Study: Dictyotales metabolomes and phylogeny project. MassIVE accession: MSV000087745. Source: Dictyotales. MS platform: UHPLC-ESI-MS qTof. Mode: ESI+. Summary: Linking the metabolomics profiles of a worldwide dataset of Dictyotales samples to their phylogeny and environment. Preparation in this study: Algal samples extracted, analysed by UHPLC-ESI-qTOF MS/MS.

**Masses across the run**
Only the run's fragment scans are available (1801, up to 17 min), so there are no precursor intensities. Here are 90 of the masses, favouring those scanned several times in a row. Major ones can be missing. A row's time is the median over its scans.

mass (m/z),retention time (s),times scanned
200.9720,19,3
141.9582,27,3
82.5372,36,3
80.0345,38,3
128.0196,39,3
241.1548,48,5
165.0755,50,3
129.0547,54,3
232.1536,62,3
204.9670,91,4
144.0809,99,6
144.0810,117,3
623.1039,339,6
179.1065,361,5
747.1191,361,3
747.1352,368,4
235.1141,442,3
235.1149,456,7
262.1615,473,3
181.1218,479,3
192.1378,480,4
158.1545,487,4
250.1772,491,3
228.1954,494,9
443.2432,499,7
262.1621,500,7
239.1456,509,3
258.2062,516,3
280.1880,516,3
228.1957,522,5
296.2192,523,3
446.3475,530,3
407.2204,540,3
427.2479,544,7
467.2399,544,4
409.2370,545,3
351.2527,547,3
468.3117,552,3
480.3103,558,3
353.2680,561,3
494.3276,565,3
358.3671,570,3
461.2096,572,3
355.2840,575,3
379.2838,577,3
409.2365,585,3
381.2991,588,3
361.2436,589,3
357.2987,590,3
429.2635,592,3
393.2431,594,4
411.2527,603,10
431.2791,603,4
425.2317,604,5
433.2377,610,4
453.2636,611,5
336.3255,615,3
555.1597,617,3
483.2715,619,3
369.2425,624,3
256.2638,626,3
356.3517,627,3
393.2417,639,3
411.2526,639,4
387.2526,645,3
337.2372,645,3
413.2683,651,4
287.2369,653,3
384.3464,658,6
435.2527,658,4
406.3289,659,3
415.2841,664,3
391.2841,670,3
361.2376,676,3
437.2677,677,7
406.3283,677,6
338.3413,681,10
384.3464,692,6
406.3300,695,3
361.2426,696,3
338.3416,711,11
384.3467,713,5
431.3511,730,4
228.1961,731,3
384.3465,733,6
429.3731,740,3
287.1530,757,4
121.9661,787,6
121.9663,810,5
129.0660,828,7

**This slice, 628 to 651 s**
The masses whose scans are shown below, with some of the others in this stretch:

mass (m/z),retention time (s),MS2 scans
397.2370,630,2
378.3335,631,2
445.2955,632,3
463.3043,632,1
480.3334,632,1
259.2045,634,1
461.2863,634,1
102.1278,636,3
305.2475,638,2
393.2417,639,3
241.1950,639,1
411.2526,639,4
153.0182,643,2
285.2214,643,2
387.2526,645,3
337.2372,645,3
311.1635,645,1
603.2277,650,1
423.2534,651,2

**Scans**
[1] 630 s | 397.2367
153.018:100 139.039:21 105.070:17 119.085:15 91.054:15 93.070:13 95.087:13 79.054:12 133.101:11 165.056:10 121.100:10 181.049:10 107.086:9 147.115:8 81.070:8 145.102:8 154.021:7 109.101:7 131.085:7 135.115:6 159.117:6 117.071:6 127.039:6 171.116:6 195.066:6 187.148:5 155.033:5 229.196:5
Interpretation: C25H33O4+; most likely C25H32O4 as [M+H]+. No structure assigned. Estimated probability 0.80.
Assigned peaks:
- 79.054 = C6H7+
- 81.070 = C6H9+
- 91.054 = C7H7+
- 93.070 = C7H9+
- 105.070 = C8H9+
- 107.086 = C8H11+
- 109.101 = C8H13+
- 119.085 = C9H11+
- 127.039 = C6H7O3+
- 131.085 = C10H11+
- 133.101 = C10H13+
- 139.039 = C7H7O3+
- 145.102 = C11H13+
- 153.018 = C7H5O4+
- 159.117 = C12H15+
- 171.116 = C13H15+
- 181.049 = C9H9O4+
- 187.148 = C14H19+
- 229.196 = C17H25+ (loss of C8H8O4)
Candidates for C25H32O4 [M+H]+, with the chance of each:
- CCC=CCC=CCC=CCC=CCC=CCCC(=O)c1c(O)cc(O)cc1O (in silico): 0.18
- other: 0.82

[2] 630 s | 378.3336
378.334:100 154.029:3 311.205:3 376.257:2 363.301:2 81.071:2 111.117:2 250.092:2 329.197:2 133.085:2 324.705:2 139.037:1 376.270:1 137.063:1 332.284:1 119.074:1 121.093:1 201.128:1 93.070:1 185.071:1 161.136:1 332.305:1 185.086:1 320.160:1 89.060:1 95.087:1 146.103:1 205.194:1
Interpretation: Ion formula C22H45NNaO2+; adduct and structure open. This ion alone may not settle the call.

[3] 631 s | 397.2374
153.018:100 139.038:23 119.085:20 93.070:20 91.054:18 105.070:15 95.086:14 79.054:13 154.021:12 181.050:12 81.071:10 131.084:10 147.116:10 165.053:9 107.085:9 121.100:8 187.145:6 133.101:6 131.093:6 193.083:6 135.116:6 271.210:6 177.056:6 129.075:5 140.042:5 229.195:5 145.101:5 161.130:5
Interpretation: C25H33O4+; most likely C25H32O4 as [M+H]+. No structure assigned. Estimated probability 0.80.
Assigned peaks:
- 79.054 = C6H7+
- 81.071 = C6H9+
- 91.054 = C7H7+
- 93.070 = C7H9+
- 95.086 = C7H11+
- 105.070 = C8H9+
- 107.085 = C8H11+
- 119.085 = C9H11+
- 133.101 = C10H13+
- 135.116 = C10H15+
- 139.038 = C7H7O3+
- 145.101 = C11H13+
- 153.018 = C7H5O4+
- 181.050 = C9H9O4+
- 229.195 = C17H25+ (loss of C8H8O4)
Candidates for C25H32O4 [M+H]+, with the chance of each:
- CCC=CCC=CCC=CCC=CCC=CCCC(=O)c1c(O)cc(O)cc1O (in silico): 0.18
- other: 0.82

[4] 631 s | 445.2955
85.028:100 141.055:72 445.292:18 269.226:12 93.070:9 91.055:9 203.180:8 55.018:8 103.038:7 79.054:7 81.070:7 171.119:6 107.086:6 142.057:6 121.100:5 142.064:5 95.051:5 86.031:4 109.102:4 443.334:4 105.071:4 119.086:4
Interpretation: Ion formula C27H41O5+; adduct and structure open. Estimated probability 0.98.
Assigned peaks:
- 55.018 = C3H3O+
- 79.054 = C6H7+
- 81.070 = C6H9+
- 85.028 = C4H5O2+
- 91.055 = C7H7+
- 93.070 = C7H9+
- 103.038 = C4H7O3+
- 107.086 = C8H11+
- 119.086 = C9H11+
- 141.055 = C7H9O3+
- 203.180 = C15H23+
- 269.226 = C20H29+ (loss of C7H12O5)
- 445.292 = C27H41O5+ (precursor)

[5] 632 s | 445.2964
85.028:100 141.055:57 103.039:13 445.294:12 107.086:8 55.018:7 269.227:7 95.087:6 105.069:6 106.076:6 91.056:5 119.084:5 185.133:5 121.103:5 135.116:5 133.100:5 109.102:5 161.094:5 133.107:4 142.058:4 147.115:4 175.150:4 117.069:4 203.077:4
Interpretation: Ion formula C27H41O5+; adduct and structure open. Estimated probability 0.98.
Assigned peaks:
- 55.018 = C3H3O+
- 85.028 = C4H5O2+
- 103.039 = C4H7O3+
- 105.069 = C8H9+
- 107.086 = C8H11+
- 117.069 = C9H9+
- 135.116 = C10H15+
- 141.055 = C7H9O3+
- 185.133 = C14H17+
- 269.227 = C20H29+ (loss of C7H12O5)
- 445.294 = C27H41O5+ (precursor)

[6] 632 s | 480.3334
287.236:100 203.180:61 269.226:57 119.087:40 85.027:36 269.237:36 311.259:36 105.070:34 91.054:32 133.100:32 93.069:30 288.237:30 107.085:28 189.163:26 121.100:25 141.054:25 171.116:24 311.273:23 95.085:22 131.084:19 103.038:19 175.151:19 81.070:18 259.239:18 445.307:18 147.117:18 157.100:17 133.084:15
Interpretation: C27H46NO6+; most likely C27H42O6 as [M+NH4]+. No structure assigned. Estimated probability 0.83.
Assigned peaks:
- 81.070 = C6H9+
- 91.054 = C7H7+
- 93.069 = C7H9+
- 95.085 = C7H11+
- 103.038 = C4H7O3+
- 105.070 = C8H9+
- 107.085 = C8H11+
- 133.100 = C10H13+
- 141.054 = C7H9O3+
- 147.117 = C11H15+
- 171.116 = C13H15+
- 189.163 = C14H21+
- 203.180 = C15H23+
- 269.226 = C20H29+
- 287.236 = C20H31O+ (loss of C7H15NO5)
- 311.259 = C19H35O3+ (loss of C8H11NO3)
- 311.273 = C23H35+ (loss of C4H11NO6)
Candidates for C27H42O6 [M+NH4]+, with the chance of each:
- C=C(COCC(O)COC(=O)CCCC=CCC=CCC=CCC=CCCCCC)C(=O)O: 0.20
- other: 0.80

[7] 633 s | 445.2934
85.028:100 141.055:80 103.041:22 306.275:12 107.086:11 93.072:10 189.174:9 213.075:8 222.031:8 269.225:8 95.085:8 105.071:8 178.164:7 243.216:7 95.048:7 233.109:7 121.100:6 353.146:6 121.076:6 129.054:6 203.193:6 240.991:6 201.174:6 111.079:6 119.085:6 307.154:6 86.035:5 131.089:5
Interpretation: Ion formula probably C27H41O5+. Estimated probability 0.83.
Assigned peaks:
- 85.028 = C4H5O2+
- 95.048 = C6H7O+
- 95.085 = C7H11+
- 107.086 = C8H11+
- 111.079 = C7H11O+
- 119.085 = C9H11+
- 129.054 = C6H9O3+
- 141.055 = C7H9O3+
- 213.075 = C10H13O5+
- 269.225 = C20H29+ (loss of C7H12O5)
- 307.154 = C17H23O5+ (loss of C10H18)
Candidates for C27H40O5 [M+H]+, with the chance of each:
- CCOC1=CC(=O)OC2(CCC3(C)C(CCC4C3CCC3(C)C(OC(C)=O)CCC43)C2)C1: 0.19
- C=C(CO)C(=O)OCC(COC=O)CC1CCC(c2ccc(CCCC(C)C)cc2)CC1: 0.06
- other: 0.75

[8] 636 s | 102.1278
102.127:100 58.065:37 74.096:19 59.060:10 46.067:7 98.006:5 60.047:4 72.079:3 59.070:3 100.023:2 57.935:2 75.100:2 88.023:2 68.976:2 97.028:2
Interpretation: [M+H]+ of C6H15N; best candidate, uncertain: Triethylamine, CCN(CC)CC. Estimated probability 0.54. Class: Organonitrogen compounds. A better scan would help confirm this.
Assigned peaks:
- 58.065 = C3H8N+ (loss of C3H8)
- 74.096 = C4H12N+ (loss of C2H4)
- 102.127 = C6H16N+ (precursor)
Candidates for C6H15N [M+H]+, with the chance of each:
- Triethylamine, CCN(CC)CC: 0.54
- hexylamine, CCCCCCN: 0.09
- other: 0.37

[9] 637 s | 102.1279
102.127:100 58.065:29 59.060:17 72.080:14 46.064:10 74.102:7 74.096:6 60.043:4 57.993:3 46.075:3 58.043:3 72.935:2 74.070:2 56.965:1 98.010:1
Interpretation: [M+H]+ of C6H15N; best candidate, uncertain: Triethylamine, CCN(CC)CC. Estimated probability 0.54. Class: Organonitrogen compounds. A better scan would help confirm this.
Assigned peaks:
- 46.064 = C2H8N+ (loss of C4H8)
- 58.065 = C3H8N+ (loss of C3H8)
- 72.080 = C4H10N+ (loss of C2H6)
- 74.096 = C4H12N+ (loss of C2H4)
- 102.127 = C6H16N+ (precursor)
Candidates for C6H15N [M+H]+, with the chance of each:
- Triethylamine, CCN(CC)CC: 0.54
- hexylamine, CCCCCCN: 0.09
- other: 0.37

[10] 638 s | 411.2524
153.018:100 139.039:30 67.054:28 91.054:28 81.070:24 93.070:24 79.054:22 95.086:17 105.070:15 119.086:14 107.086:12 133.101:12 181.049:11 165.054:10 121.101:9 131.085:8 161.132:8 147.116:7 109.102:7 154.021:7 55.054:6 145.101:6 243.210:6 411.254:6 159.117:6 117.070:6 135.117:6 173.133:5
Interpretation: [M+H]+ of C26H34O4; a weak lead is CCC=CCC=CCC=CCC=CCC=CCCCC(=O)c1c(O)cc(O)cc1O or something close to it. Estimated probability 0.52.
Assigned peaks:
- 55.054 = C4H7+
- 67.054 = C5H7+
- 79.054 = C6H7+
- 81.070 = C6H9+
- 91.054 = C7H7+
- 93.070 = C7H9+
- 95.086 = C7H11+
- 105.070 = C8H9+
- 107.086 = C8H11+
- 109.102 = C8H13+
- 117.070 = C9H9+
- 119.086 = C9H11+
- 121.101 = C9H13+
- 131.085 = C10H11+
- 133.101 = C10H13+
- 135.117 = C10H15+
- 139.039 = C7H7O3+
- 145.101 = C11H13+
- 147.116 = C11H15+
- 153.018 = C7H5O4+
- 159.117 = C12H15+
- 161.132 = C12H17+
- 165.054 = C9H9O3+
- 173.133 = C13H17+
- 181.049 = C9H9O4+
- 243.210 = C18H27+ (loss of C8H8O4)
- 411.254 = C26H35O4+ (precursor)
Candidates, with the chance of each:
- CCC=CCC=CCC=CCC=CCC=CCCCC(=O)c1c(O)cc(O)cc1O as [M+H]+: 0.31
- CCCC(O)CC=CCC=CCC=CCC=CCCCC(=O)c1c(O)cc(O)cc1O as [M+H-H2O]+: 0.03
- other: 0.66

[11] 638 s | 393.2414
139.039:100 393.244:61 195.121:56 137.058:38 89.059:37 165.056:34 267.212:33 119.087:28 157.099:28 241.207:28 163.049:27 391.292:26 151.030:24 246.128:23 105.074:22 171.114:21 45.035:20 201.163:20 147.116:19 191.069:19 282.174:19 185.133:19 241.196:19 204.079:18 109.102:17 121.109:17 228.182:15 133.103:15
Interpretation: Ion formula C26H33O3+; adduct and structure open. This ion alone may not settle the call.

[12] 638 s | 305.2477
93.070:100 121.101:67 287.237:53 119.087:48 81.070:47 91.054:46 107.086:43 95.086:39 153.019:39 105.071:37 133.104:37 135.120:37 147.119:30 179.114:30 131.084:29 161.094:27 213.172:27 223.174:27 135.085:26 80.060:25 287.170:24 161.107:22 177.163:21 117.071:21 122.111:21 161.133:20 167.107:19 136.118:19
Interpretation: Ion formula C20H33O2+; adduct and structure open.

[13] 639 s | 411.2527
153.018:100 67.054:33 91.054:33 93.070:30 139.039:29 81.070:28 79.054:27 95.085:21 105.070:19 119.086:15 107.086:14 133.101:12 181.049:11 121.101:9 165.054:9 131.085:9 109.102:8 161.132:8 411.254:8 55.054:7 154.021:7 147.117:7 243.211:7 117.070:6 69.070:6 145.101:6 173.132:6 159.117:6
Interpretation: [M+H]+ of C26H34O4; a weak lead is CCC=CCC=CCC=CCC=CCC=CCCCC(=O)c1c(O)cc(O)cc1O or something close to it. Estimated probability 0.52.
Assigned peaks:
- 55.054 = C4H7+
- 67.054 = C5H7+
- 69.070 = C5H9+
- 79.054 = C6H7+
- 81.070 = C6H9+
- 91.054 = C7H7+
- 93.070 = C7H9+
- 95.085 = C7H11+
- 105.070 = C8H9+
- 107.086 = C8H11+
- 109.102 = C8H13+
- 117.070 = C9H9+
- 119.086 = C9H11+
- 121.101 = C9H13+
- 131.085 = C10H11+
- 133.101 = C10H13+
- 139.039 = C7H7O3+
- 145.101 = C11H13+
- 147.117 = C11H15+
- 153.018 = C7H5O4+
- 159.117 = C12H15+
- 161.132 = C12H17+
- 165.054 = C9H9O3+
- 173.132 = C13H17+
- 181.049 = C9H9O4+
- 243.211 = C18H27+ (loss of C8H8O4)
- 411.254 = C26H35O4+ (precursor)
Candidates, with the chance of each:
- CCC=CCC=CCC=CCC=CCC=CCCCC(=O)c1c(O)cc(O)cc1O as [M+H]+: 0.31
- CCCC(O)CC=CCC=CCC=CCC=CCCCC(=O)c1c(O)cc(O)cc1O as [M+H-H2O]+: 0.03
- other: 0.66

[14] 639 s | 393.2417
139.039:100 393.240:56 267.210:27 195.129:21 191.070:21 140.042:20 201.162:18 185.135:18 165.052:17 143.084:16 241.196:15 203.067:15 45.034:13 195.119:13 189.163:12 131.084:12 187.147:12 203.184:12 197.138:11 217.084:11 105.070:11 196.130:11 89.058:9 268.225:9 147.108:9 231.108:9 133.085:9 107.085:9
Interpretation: Ion formula probably C26H33O3+. Estimated probability 0.58.
Assigned peaks:
- 45.034 = C2H5O+
- 105.070 = C8H9+
- 107.085 = C8H11+
- 139.039 = C7H7O3+
- 187.147 = C14H19+
- 189.163 = C14H21+
- 191.070 = C11H11O3+
- 241.196 = C18H25+ (loss of C8H8O3)
- 267.210 = C20H27+ (loss of C6H6O3)
- 393.240 = C26H33O3+ (precursor)

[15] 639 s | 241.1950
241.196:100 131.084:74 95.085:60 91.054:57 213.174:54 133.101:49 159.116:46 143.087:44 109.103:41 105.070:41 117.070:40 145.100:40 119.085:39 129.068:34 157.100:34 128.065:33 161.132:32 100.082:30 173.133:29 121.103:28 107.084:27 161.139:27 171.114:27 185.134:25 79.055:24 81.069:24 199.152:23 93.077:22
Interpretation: Ion formula C18H25+; adduct and structure open.

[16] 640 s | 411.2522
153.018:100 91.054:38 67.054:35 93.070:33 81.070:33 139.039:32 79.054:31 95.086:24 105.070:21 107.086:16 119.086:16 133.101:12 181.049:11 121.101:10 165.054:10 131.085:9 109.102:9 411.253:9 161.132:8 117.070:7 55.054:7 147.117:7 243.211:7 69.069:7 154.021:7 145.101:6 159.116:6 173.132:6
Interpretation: [M+H]+ of C26H34O4; a weak lead is CCC=CCC=CCC=CCC=CCC=CCCCC(=O)c1c(O)cc(O)cc1O or something close to it. Estimated probability 0.52.
Assigned peaks:
- 55.054 = C4H7+
- 67.054 = C5H7+
- 69.069 = C5H9+
- 79.054 = C6H7+
- 81.070 = C6H9+
- 91.054 = C7H7+
- 93.070 = C7H9+
- 95.086 = C7H11+
- 105.070 = C8H9+
- 107.086 = C8H11+
- 109.102 = C8H13+
- 117.070 = C9H9+
- 119.086 = C9H11+
- 121.101 = C9H13+
- 131.085 = C10H11+
- 133.101 = C10H13+
- 139.039 = C7H7O3+
- 145.101 = C11H13+
- 147.117 = C11H15+
- 153.018 = C7H5O4+
- 159.116 = C12H15+
- 161.132 = C12H17+
- 165.054 = C9H9O3+
- 173.132 = C13H17+
- 181.049 = C9H9O4+
- 243.211 = C18H27+ (loss of C8H8O4)
- 411.253 = C26H35O4+ (precursor)
Candidates, with the chance of each:
- CCC=CCC=CCC=CCC=CCC=CCCCC(=O)c1c(O)cc(O)cc1O as [M+H]+: 0.30
- CCCC(O)CC=CCC=CCC=CCC=CCCCC(=O)c1c(O)cc(O)cc1O as [M+H-H2O]+: 0.03
- other: 0.67

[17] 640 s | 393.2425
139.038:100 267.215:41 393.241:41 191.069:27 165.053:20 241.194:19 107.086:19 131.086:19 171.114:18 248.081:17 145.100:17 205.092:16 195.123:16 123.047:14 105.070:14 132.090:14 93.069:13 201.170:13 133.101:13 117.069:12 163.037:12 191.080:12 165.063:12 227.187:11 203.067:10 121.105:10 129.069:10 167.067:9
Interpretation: Ion formula probably C26H33O3+. This ion alone may not settle the call.

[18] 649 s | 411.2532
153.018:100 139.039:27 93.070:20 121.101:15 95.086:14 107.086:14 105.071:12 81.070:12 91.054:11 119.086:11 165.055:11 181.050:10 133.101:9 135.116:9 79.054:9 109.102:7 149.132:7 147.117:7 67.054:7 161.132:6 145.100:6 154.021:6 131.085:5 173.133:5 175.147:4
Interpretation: [M+H]+ of C26H34O4; a weak lead is CCC=CCC=CCC=CCC=CCC=CCCCC(=O)c1c(O)cc(O)cc1O or something close to it. Estimated probability 0.52.
Assigned peaks:
- 67.054 = C5H7+
- 79.054 = C6H7+
- 81.070 = C6H9+
- 91.054 = C7H7+
- 93.070 = C7H9+
- 95.086 = C7H11+
- 105.071 = C8H9+
- 107.086 = C8H11+
- 109.102 = C8H13+
- 119.086 = C9H11+
- 121.101 = C9H13+
- 131.085 = C10H11+
- 133.101 = C10H13+
- 135.116 = C10H15+
- 139.039 = C7H7O3+
- 145.100 = C11H13+
- 147.117 = C11H15+
- 149.132 = C11H17+
- 153.018 = C7H5O4+
- 161.132 = C12H17+
- 165.055 = C9H9O3+
- 173.133 = C13H17+
- 175.147 = C13H19+
- 181.050 = C9H9O4+
Candidates, with the chance of each:
- CCC=CCC=CCC=CCC=CCC=CCCCC(=O)c1c(O)cc(O)cc1O as [M+H]+: 0.31
- CCCC(O)CC=CCC=CCC=CCC=CCCCC(=O)c1c(O)cc(O)cc1O as [M+H-H2O]+: 0.03
- other: 0.66

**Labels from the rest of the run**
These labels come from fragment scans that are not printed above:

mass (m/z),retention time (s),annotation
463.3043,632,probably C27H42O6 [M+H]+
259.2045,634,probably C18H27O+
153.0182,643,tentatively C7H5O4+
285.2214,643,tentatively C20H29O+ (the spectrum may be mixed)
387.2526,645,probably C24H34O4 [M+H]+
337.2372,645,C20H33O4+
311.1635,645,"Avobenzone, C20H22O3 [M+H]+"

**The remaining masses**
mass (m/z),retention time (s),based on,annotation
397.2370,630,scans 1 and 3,probably C25H32O4 [M+H]+
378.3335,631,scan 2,probably C22H45NNaO2+
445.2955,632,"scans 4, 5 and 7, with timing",probably [M+H-H2O]+ of the molecule that gives 463.3043 (C27H42O6)
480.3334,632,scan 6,probably C27H42O6 [M+NH4]+
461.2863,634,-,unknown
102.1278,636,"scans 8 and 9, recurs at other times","tentatively Triethylamine, C6H15N [M+H]+, usually a lab contaminant (perhaps background, or a peak's tail)"
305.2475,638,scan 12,probably C20H33O2+
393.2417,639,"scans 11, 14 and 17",probably C26H33O3+
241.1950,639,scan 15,probably C18H25+
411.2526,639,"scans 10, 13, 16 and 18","tentatively CCC=CCC=CCC=CCC=CCC=CCCCC(=O)c1c(O)cc(O)cc1O or an isomer, C26H34O4 [M+H]+"
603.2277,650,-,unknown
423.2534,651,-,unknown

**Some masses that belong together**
- At 632 s, 2 masses probably come from one molecule, C27H42O6: 463.3043 [M+H]+ and 445.2955 [M+H-H2O]+.